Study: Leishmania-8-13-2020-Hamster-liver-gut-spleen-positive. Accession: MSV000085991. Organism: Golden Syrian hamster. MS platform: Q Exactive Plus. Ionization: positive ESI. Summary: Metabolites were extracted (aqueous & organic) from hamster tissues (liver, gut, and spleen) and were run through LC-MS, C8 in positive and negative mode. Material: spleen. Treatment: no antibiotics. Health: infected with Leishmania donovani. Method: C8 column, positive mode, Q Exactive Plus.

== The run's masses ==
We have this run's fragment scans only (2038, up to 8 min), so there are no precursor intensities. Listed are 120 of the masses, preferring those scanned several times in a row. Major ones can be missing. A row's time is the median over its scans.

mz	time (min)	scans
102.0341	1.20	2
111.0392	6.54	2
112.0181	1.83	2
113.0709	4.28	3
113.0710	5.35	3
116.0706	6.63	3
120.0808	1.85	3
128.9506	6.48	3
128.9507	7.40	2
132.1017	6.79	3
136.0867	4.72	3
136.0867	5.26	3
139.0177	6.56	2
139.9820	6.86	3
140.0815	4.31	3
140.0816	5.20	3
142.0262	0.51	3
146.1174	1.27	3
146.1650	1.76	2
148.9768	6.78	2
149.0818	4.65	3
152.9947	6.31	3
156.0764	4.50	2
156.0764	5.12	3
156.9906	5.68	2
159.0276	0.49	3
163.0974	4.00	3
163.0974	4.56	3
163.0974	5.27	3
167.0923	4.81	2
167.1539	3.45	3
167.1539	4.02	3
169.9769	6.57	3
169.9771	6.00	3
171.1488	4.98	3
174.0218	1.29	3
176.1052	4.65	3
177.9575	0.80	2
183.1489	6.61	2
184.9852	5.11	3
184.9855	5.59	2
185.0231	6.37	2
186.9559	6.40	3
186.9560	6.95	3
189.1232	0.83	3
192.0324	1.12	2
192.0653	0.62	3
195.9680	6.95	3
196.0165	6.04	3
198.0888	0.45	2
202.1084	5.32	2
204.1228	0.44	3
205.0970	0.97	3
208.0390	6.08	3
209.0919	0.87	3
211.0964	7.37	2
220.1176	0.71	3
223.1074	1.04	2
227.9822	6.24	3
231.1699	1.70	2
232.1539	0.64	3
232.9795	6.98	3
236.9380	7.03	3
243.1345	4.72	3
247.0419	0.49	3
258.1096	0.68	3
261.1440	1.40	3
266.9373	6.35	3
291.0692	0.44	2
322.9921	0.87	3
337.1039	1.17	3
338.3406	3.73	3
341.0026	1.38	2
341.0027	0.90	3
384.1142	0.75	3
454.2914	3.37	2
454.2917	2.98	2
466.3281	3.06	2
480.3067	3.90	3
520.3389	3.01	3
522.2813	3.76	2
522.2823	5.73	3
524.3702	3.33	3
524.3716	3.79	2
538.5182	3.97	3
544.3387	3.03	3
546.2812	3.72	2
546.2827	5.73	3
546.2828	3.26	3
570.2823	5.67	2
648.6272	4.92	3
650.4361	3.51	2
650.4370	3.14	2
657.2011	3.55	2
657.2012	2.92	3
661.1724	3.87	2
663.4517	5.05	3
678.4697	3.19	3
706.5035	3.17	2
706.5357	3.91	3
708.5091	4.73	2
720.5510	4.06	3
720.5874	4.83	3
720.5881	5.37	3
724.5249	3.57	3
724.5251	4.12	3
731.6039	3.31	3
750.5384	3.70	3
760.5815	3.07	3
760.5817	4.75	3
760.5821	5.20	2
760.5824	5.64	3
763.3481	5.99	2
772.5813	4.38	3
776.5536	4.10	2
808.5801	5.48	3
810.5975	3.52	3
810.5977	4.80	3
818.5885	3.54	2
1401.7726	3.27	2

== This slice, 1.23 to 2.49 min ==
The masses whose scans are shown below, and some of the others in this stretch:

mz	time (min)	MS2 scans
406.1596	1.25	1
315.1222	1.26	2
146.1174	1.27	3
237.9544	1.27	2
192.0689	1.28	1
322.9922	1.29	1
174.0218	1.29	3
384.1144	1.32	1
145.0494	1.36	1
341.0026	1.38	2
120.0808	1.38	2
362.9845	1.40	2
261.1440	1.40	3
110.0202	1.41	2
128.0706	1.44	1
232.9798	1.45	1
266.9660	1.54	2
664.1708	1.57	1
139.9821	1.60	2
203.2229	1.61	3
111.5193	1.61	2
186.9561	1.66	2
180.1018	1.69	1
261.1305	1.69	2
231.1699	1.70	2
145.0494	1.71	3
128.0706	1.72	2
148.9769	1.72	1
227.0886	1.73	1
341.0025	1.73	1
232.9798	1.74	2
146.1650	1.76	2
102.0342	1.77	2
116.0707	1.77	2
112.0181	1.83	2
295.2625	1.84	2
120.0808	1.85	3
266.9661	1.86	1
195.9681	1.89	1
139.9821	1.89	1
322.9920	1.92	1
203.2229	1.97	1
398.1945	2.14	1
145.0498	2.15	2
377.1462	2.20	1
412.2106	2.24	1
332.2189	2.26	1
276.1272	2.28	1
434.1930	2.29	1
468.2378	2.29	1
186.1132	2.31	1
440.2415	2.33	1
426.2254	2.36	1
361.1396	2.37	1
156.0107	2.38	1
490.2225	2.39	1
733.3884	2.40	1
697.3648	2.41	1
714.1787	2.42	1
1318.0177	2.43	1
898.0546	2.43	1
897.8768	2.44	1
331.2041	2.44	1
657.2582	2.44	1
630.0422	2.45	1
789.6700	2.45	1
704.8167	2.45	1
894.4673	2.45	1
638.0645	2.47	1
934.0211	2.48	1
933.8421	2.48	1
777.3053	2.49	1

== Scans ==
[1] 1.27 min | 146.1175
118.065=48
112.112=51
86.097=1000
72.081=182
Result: The ion is C7H16NO2+. (p = 1.00).
Assigned peaks: 72.081 C4H10N+ (C3H6O2 lost); 86.097 C5H12N+ (C2H4O2 lost)

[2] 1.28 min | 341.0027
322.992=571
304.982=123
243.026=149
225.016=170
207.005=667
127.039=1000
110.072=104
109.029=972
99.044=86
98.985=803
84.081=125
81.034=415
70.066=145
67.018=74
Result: C6H14O12P2, seen as [M+H]+. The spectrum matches Fosfructose, O=P(O)(O)OCC1OC(O)(COP(=O)(O)O)C(O)C1O (MSI level 2). Regioisomers cannot be ruled out by MS2.
Assigned peaks: 67.018 C4H3O+; 81.034 C5H5O+; 98.985 H4O4P+; 99.044 C5H7O2+; 109.029 C6H5O2+; 127.039 C6H7O3+; 304.982 C6H11O10P2+ (2 H2O lost); 322.992 C6H13O11P2+ (H2O lost)

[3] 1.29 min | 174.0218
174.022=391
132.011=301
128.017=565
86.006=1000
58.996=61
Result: The ion is C6H8NO3S+. Possibly formed in the source. (p = 1.00).
Assigned peaks: 58.996 C2H3S+; 86.006 C3H4NS+ (C3H4O3 lost); 128.017 C5H6NOS+ (CH2O2 lost); 132.011 C4H6NO2S+ (C2H2O lost); 174.022 precursor

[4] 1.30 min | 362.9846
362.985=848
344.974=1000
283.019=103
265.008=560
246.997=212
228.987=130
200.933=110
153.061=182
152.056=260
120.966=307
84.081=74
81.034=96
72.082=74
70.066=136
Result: Comes out with scan 2, and the two masses fit one molecule, C6H14O12P2, as [M+H]+ there and [M+Na]+ here. Without that clue: Neutral formula C6H14O12P2 ([M+Na]+); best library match Fructose 1,6-biphosphate, SMILES O=C(C(O)COP(=O)(O)O)C(O)C(O)COP(=O)(O)O. The isomer Fosfructose (O=P(O)(O)OCC1OC(O)(COP(=O)(O)O)C(O)C1O) fits about as well.
Assigned peaks: 200.933 H4NaO7P2+; 228.987 CH11O9P2+; 265.008 C6H11NaO8P+ (H3PO4 lost); 283.019 C6H13NaO9P+ (HPO3 lost); 344.974 C6H12NaO11P2+ (H2O lost); 362.985 precursor

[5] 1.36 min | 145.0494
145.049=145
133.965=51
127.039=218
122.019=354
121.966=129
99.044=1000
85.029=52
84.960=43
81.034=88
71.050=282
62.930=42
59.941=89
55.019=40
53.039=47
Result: The ion is C6H9O4+. (p = 1.00).
Assigned peaks: 53.039 C4H5+ (C2H4O4 lost); 55.019 C3H3O+ (C3H6O3 lost); 71.050 C4H7O+ (C2H2O3 lost); 81.034 C5H5O+ (CH2O2 + H2O lost); 85.029 C4H5O2+ (C2H4O2 lost); 99.044 C5H7O2+ (CH2O2 lost); 127.039 C6H7O3+ (H2O lost); 145.049 precursor

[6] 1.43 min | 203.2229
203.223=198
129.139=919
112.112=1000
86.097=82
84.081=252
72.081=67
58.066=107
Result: [M+H]+ of Spermine (C10H26N4); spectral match. NCCCNCCCCNCCCN.
Assigned peaks: 58.066 C3H8N+; 72.081 C4H10N+; 84.081 C5H10N+; 129.139 C7H17N2+ (C3H10N2 lost); 203.223 precursor

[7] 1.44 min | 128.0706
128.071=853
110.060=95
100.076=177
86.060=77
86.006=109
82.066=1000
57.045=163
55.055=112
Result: The ion is C6H10NO2+. (p = 1.00).
Assigned peaks: 55.055 C4H7+ (C2H3NO2 lost); 82.066 C5H8N+ (CH2O2 lost); 86.060 C4H8NO+ (C2H2O lost); 100.076 C5H10NO+ (CO lost); 110.060 C6H8NO+ (H2O lost); 128.071 precursor

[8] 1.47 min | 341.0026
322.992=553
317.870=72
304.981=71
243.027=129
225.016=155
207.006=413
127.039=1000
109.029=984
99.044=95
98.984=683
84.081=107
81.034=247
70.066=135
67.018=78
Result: [M+H]+, C6H14O12P2, O=P(O)(O)OCC1OC(O)(COP(=O)(O)O)C(O)C1O, Fosfructose [level 2] Isomers are not excluded.
Assigned peaks: 67.018 C4H3O+; 81.034 C5H5O+; 98.984 H4O4P+; 99.044 C5H7O2+; 109.029 C6H5O2+; 127.039 C6H7O3+

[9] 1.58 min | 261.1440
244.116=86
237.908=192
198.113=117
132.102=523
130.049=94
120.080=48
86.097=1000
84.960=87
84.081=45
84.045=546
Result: C11H20N2O5, [M+H]+: gamma-Glutamylleucine or an isomer (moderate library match). CC(C)CC(N=C(O)CCC(N)C(=O)O)C(=O)O.
Assigned peaks: 84.045 C4H6NO+; 86.097 C5H12N+; 130.049 C5H8NO3+; 132.102 C6H14NO2+; 198.113 C10H16NO3+ (CH5NO2 lost)

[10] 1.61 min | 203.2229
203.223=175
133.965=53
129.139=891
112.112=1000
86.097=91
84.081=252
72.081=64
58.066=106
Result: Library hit: Spermine; C10H26N4; [M+H]+; N(CCCN)CCCCNCCCN.
Assigned peaks: 58.066 C3H8N+; 72.081 C4H10N+; 84.081 C5H10N+; 129.139 C7H17N2+ (C3H10N2 lost); 203.223 precursor

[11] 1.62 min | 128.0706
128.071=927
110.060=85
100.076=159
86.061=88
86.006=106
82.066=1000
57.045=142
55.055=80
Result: The ion is C6H10NO2+. (p = 1.00).
Assigned peaks: 55.055 C4H7+ (C2H3NO2 lost); 82.066 C5H8N+ (CH2O2 lost); 86.061 C4H8NO+ (C2H2O lost); 100.076 C5H10NO+ (CO lost); 110.060 C6H8NO+ (H2O lost); 128.071 precursor

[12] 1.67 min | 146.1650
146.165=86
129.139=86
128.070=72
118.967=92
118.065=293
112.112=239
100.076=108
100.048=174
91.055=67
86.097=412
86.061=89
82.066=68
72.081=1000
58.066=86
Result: C7H19N3, seen as [M+H]+; assigned to spermidine, NCCCCNCCCN. (p = 0.91).
Assigned peaks: 58.066 C3H8N+ (C4H12N2 lost); 72.081 C4H10N+ (C3H10N2 lost); 86.097 C5H12N+ (C2H8N2 lost); 129.139 C7H17N2+ (NH3 lost); 146.165 precursor
Structure candidates for C7H19N3 [M+H]+, most likely first: spermidine, NCCCCNCCCN 0.91; none of these 0.09

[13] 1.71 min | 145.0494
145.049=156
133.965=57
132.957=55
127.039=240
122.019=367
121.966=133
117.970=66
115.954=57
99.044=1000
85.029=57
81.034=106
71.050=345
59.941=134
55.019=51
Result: The ion is C6H9O4+. (p = 1.00).
Assigned peaks: 55.019 C3H3O+ (C3H6O3 lost); 71.050 C4H7O+ (C2H2O3 lost); 81.034 C5H5O+ (CH2O2 + H2O lost); 85.029 C4H5O2+ (C2H4O2 lost); 99.044 C5H7O2+ (CH2O2 lost); 127.039 C6H7O3+ (H2O lost); 145.049 precursor

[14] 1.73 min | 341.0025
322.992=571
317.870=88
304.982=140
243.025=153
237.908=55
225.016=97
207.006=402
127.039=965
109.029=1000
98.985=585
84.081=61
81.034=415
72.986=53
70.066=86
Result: Ion C6H15O12P2+, likely [M+H]+ of C6H14O12P2; structure open. (p = 0.99).
Assigned peaks: 81.034 C5H5O+; 98.985 H4O4P+; 109.029 C6H5O2+; 127.039 C6H7O3+; 304.982 C6H11O10P2+ (2 H2O lost); 322.992 C6H13O11P2+ (H2O lost)
Structure candidates for C6H14O12P2 [M+H]+, most likely first: 1,6-di-O-phosphono-fructose, O=C(COP(=O)(O)O)C(O)C(O)C(O)COP(=O)(O)O 0.16; Fosfructose, O=P(O)(O)OCC1OC(O)(COP(=O)(O)O)C(O)C1O 0.14; 1D-Myo-inositol 1,3-bisphosphate, O=P(O)(O)OC1C(O)C(O)C(O)C(OP(=O)(O)O)C1O 0.09; Glucose-1,6-diphosphate, O=P(O)(O)OCC1OC(OP(=O)(O)O)C(O)C(O)C1O 0.07; O=P(O)(O)OCC1OC(O)C(OP(=O)(O)O)C(O)C1O (in silico) 0.04; none of these 0.50

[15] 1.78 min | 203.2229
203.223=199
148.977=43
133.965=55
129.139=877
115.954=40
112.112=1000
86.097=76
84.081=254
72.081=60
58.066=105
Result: Spermine, C10H26N4, [M+H]+, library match (level 2). SMILES NCCCNCCCCNCCCN Regioisomers cannot be ruled out by MS2.
Assigned peaks: 58.066 C3H8N+; 72.081 C4H10N+; 84.081 C5H10N+; 129.139 C7H17N2+ (C3H10N2 lost); 203.223 precursor

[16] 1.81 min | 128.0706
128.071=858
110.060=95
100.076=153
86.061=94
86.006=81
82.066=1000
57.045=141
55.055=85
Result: The ion is C6H10NO2+. (p = 1.00).
Assigned peaks: 55.055 C4H7+ (C2H3NO2 lost); 82.066 C5H8N+ (CH2O2 lost); 86.061 C4H8NO+ (C2H2O lost); 100.076 C5H10NO+ (CO lost); 110.060 C6H8NO+ (H2O lost); 128.071 precursor

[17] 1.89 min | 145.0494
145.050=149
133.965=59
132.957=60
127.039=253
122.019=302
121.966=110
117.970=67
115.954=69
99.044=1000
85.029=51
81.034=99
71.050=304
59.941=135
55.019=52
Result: The ion is C6H9O4+. (p = 1.00).
Assigned peaks: 55.019 C3H3O+ (C3H6O3 lost); 71.050 C4H7O+ (C2H2O3 lost); 81.034 C5H5O+ (CH2O2 + H2O lost); 85.029 C4H5O2+ (C2H4O2 lost); 99.044 C5H7O2+ (CH2O2 lost); 127.039 C6H7O3+ (H2O lost); 145.050 precursor

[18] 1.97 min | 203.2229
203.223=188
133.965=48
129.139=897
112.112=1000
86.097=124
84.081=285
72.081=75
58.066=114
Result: Level 2: Spermine | C10H26N4 | [M+H]+ | C(N)CCNCCCCNCCCN.
Assigned peaks: 58.066 C3H8N+; 72.081 C4H10N+; 84.081 C5H10N+; 129.139 C7H17N2+ (C3H10N2 lost); 203.223 precursor

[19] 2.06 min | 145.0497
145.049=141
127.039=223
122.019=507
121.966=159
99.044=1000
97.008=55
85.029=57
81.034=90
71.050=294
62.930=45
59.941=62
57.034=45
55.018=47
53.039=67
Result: The ion is C6H9O4+. (p = 1.00).
Assigned peaks: 53.039 C4H5+ (C2H4O4 lost); 55.018 C3H3O+ (C3H6O3 lost); 57.034 C3H5O+ (C3H4O3 lost); 71.050 C4H7O+ (C2H2O3 lost); 81.034 C5H5O+ (CH2O2 + H2O lost); 85.029 C4H5O2+ (C2H4O2 lost); 99.044 C5H7O2+ (CH2O2 lost); 127.039 C6H7O3+ (H2O lost); 145.049 precursor

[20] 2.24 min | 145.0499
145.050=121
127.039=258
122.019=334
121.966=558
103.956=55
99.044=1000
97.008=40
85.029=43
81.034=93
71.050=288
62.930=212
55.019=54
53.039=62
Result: The ion is C6H9O4+. (p = 0.99).
Assigned peaks: 53.039 C4H5+ (C2H4O4 lost); 55.019 C3H3O+ (C3H6O3 lost); 71.050 C4H7O+ (C2H2O3 lost); 81.034 C5H5O+ (CH2O2 + H2O lost); 85.029 C4H5O2+ (C2H4O2 lost); 99.044 C5H7O2+ (CH2O2 lost); 127.039 C6H7O3+ (H2O lost); 145.050 precursor

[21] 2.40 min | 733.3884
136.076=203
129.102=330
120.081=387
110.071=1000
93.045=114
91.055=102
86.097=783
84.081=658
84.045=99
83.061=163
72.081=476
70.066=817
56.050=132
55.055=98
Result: Low-mass fragments fit 120.081 C8H10N+, 110.071 C5H8N3+, 93.045 C5H5N2+, 91.055 C7H7+, 86.097 C5H12N+, 84.081 C5H10N+, 84.045 C4H6NO+, 83.061 C4H7N2+, 72.081 C4H10N+, 70.066 C4H8N+, 56.050 C3H6N+, 55.055 C4H7+. Possible markers: 120.081 (phenylalanine immonium), 110.071 (histidine immonium), 86.097 (leucine or isoleucine immonium).

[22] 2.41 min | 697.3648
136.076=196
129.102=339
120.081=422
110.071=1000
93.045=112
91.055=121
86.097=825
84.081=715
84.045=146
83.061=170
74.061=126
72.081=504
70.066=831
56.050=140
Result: Low-mass fragments fit 120.081 C8H10N+, 110.071 C5H8N3+, 93.045 C5H5N2+, 91.055 C7H7+, 86.097 C5H12N+, 84.081 C5H10N+, 84.045 C4H6NO+, 83.061 C4H7N2+, 74.061 C3H8NO+, 72.081 C4H10N+, 70.066 C4H8N+, 56.050 C3H6N+. Possible markers: 120.081 (phenylalanine immonium), 110.071 (histidine immonium), 86.097 (leucine or isoleucine immonium).

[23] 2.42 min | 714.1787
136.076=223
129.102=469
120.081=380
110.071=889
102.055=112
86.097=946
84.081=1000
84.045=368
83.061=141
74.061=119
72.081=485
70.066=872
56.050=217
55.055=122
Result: Low-mass fragments fit 120.081 C8H10N+, 110.071 C5H8N3+, 102.055 C4H8NO2+, 86.097 C5H12N+, 84.081 C5H10N+, 84.045 C4H6NO+, 83.061 C4H7N2+, 74.061 C3H8NO+, 72.081 C4H10N+, 70.066 C4H8N+, 56.050 C3H6N+, 55.055 C4H7+. Possible markers: 120.081 (phenylalanine immonium), 110.071 (histidine immonium), 86.097 (leucine or isoleucine immonium). Ranked ion formulas (unconfirmed): C20H36N5O23+, score 0.13.

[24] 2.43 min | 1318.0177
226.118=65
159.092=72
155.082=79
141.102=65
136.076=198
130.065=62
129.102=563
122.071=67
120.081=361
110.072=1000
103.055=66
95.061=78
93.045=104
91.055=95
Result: Low-mass fragments fit 159.092 C10H11N2+, 130.065 C9H8N+, 122.071 C6H8N3+, 120.081 C8H10N+, 110.072 C5H8N3+, 103.055 C8H7+, 95.061 C5H7N2+, 93.045 C5H5N2+, 91.055 C7H7+. Possible markers: 120.081 (phenylalanine immonium), 110.072 (histidine immonium).

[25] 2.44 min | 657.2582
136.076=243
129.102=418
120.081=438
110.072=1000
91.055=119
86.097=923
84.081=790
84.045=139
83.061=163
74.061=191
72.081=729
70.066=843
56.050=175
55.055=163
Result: Low-mass fragments fit 120.081 C8H10N+, 110.072 C5H8N3+, 91.055 C7H7+, 86.097 C5H12N+, 84.081 C5H10N+, 84.045 C4H6NO+, 83.061 C4H7N2+, 74.061 C3H8NO+, 72.081 C4H10N+, 70.066 C4H8N+, 56.050 C3H6N+, 55.055 C4H7+. Possible markers: 120.081 (phenylalanine immonium), 110.072 (histidine immonium), 86.097 (leucine or isoleucine immonium).

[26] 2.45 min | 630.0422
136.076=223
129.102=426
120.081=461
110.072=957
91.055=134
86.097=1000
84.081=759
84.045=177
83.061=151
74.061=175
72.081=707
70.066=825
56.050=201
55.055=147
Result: Low-mass fragments fit 120.081 C8H10N+, 91.055 C7H7+, 86.097 C5H12N+, 84.081 C5H10N+, 84.045 C4H6NO+, 83.061 C4H7N2+, 74.061 C3H8NO+, 72.081 C4H10N+, 70.066 C4H8N+, 56.050 C3H6N+, 55.055 C4H7+. Possible markers: 120.081 (phenylalanine immonium), 84.081 (lysine or pipecolate immonium), 84.045 (glutamate or glutamine fragment).

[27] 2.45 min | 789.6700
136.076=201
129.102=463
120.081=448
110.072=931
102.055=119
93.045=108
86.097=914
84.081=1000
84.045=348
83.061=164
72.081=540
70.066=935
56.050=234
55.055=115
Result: Low-mass fragments fit 120.081 C8H10N+, 110.072 C5H8N3+, 102.055 C4H8NO2+, 93.045 C5H5N2+, 86.097 C5H12N+, 84.081 C5H10N+, 84.045 C4H6NO+, 83.061 C4H7N2+, 72.081 C4H10N+, 70.066 C4H8N+, 56.050 C3H6N+, 55.055 C4H7+. Possible markers: 120.081 (phenylalanine immonium), 110.072 (histidine immonium), 86.097 (leucine or isoleucine immonium).

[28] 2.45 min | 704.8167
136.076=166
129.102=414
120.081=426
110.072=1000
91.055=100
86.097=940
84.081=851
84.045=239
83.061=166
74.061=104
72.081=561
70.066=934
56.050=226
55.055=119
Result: Low-mass fragments fit 120.081 C8H10N+, 110.072 C5H8N3+, 91.055 C7H7+, 86.097 C5H12N+, 84.081 C5H10N+, 84.045 C4H6NO+, 83.061 C4H7N2+, 74.061 C3H8NO+, 72.081 C4H10N+, 70.066 C4H8N+, 56.050 C3H6N+, 55.055 C4H7+. Possible markers: 120.081 (phenylalanine immonium), 110.072 (histidine immonium), 86.097 (leucine or isoleucine immonium).

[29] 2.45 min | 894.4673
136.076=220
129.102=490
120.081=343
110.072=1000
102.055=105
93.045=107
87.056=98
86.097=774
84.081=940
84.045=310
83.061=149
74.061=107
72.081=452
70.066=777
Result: Low-mass fragments fit 120.081 C8H10N+, 102.055 C4H8NO2+, 93.045 C5H5N2+, 87.056 C3H7N2O+, 86.097 C5H12N+, 84.081 C5H10N+, 84.045 C4H6NO+, 83.061 C4H7N2+, 74.061 C3H8NO+, 72.081 C4H10N+, 70.066 C4H8N+. Possible markers: 120.081 (phenylalanine immonium), 86.097 (leucine or isoleucine immonium), 84.081 (lysine or pipecolate immonium).

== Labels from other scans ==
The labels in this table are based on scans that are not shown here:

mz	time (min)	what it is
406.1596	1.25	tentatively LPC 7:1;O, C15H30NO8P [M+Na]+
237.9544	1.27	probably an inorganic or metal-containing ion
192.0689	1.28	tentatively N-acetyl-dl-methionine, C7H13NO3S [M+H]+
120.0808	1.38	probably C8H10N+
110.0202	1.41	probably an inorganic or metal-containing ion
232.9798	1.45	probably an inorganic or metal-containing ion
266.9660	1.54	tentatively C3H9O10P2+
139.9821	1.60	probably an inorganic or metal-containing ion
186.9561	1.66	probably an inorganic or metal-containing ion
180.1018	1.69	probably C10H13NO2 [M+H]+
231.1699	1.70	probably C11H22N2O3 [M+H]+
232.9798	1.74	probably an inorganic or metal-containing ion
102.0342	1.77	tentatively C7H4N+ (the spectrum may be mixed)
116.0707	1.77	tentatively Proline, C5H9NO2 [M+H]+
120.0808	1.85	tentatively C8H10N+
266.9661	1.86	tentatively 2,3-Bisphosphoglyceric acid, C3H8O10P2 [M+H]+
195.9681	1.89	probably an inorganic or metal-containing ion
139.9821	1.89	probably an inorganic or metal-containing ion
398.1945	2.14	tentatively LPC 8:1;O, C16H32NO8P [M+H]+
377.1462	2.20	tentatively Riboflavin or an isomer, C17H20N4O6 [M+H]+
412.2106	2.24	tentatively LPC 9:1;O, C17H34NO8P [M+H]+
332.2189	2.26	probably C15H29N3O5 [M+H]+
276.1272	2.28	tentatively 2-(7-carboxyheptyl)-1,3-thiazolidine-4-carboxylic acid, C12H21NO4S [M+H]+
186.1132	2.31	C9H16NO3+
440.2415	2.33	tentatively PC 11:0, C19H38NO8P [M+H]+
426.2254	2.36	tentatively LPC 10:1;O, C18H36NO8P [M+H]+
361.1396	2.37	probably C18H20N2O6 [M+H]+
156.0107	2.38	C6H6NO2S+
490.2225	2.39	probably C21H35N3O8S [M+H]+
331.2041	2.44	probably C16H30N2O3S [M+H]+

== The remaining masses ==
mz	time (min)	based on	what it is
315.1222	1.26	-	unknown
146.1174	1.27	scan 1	C7H16NO2+
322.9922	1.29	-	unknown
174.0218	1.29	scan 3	C6H8NO3S+
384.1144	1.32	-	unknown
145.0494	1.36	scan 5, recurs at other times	C6H9O4+ (perhaps background, or a peak's tail)
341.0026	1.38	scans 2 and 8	putatively Fosfructose or an isomer, C6H14O12P2 [M+H]+
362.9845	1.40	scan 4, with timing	putatively Fructose 1,6-biphosphate or an isomer, C6H14O12P2 [M+Na]+, though it may just be [M+Na]+ of the molecule that gives 341.0026 (putatively Fosfructose or an isomer)
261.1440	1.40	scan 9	tentatively gamma-Glutamylleucine or an isomer, C11H20N2O5 [M+H]+
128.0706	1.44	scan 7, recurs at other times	C6H10NO2+ (perhaps background, or a peak's tail)
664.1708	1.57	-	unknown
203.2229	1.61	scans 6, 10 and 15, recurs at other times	putatively Spermine, C10H26N4 [M+H]+ (perhaps background, or a peak's tail)
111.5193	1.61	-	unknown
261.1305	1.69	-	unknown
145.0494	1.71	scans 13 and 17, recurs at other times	C6H9O4+ (perhaps background, or a peak's tail)
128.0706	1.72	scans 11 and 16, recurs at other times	C6H10NO2+ (perhaps background, or a peak's tail)
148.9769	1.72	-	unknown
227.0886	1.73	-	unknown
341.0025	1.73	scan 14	probably C6H14O12P2 [M+H]+
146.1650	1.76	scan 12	spermidine, C7H19N3 [M+H]+
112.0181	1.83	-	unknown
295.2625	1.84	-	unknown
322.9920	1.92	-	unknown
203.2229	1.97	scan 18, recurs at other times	putatively Spermine, C10H26N4 [M+H]+ (perhaps background, or a peak's tail)
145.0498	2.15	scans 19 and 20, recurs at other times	C6H9O4+ (perhaps background, or a peak's tail)
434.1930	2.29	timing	probably [M+Na]+ of the molecule that gives 412.2106 (tentatively LPC 9:1;O)
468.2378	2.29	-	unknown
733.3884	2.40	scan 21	unknown
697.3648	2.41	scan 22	unknown
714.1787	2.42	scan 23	unknown
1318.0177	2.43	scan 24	unknown
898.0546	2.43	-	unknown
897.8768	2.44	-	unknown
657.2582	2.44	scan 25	unknown
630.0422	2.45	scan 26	unknown
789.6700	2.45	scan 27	unknown
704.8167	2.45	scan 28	unknown
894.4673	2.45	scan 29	unknown
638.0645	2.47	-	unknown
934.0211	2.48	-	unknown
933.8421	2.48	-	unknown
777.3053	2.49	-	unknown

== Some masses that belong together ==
- At 2.24 min, 2 masses probably come from one molecule, tentatively LPC 9:1;O (C17H34NO8P): 412.2106 [M+H]+ and 434.1930 [M+Na]+.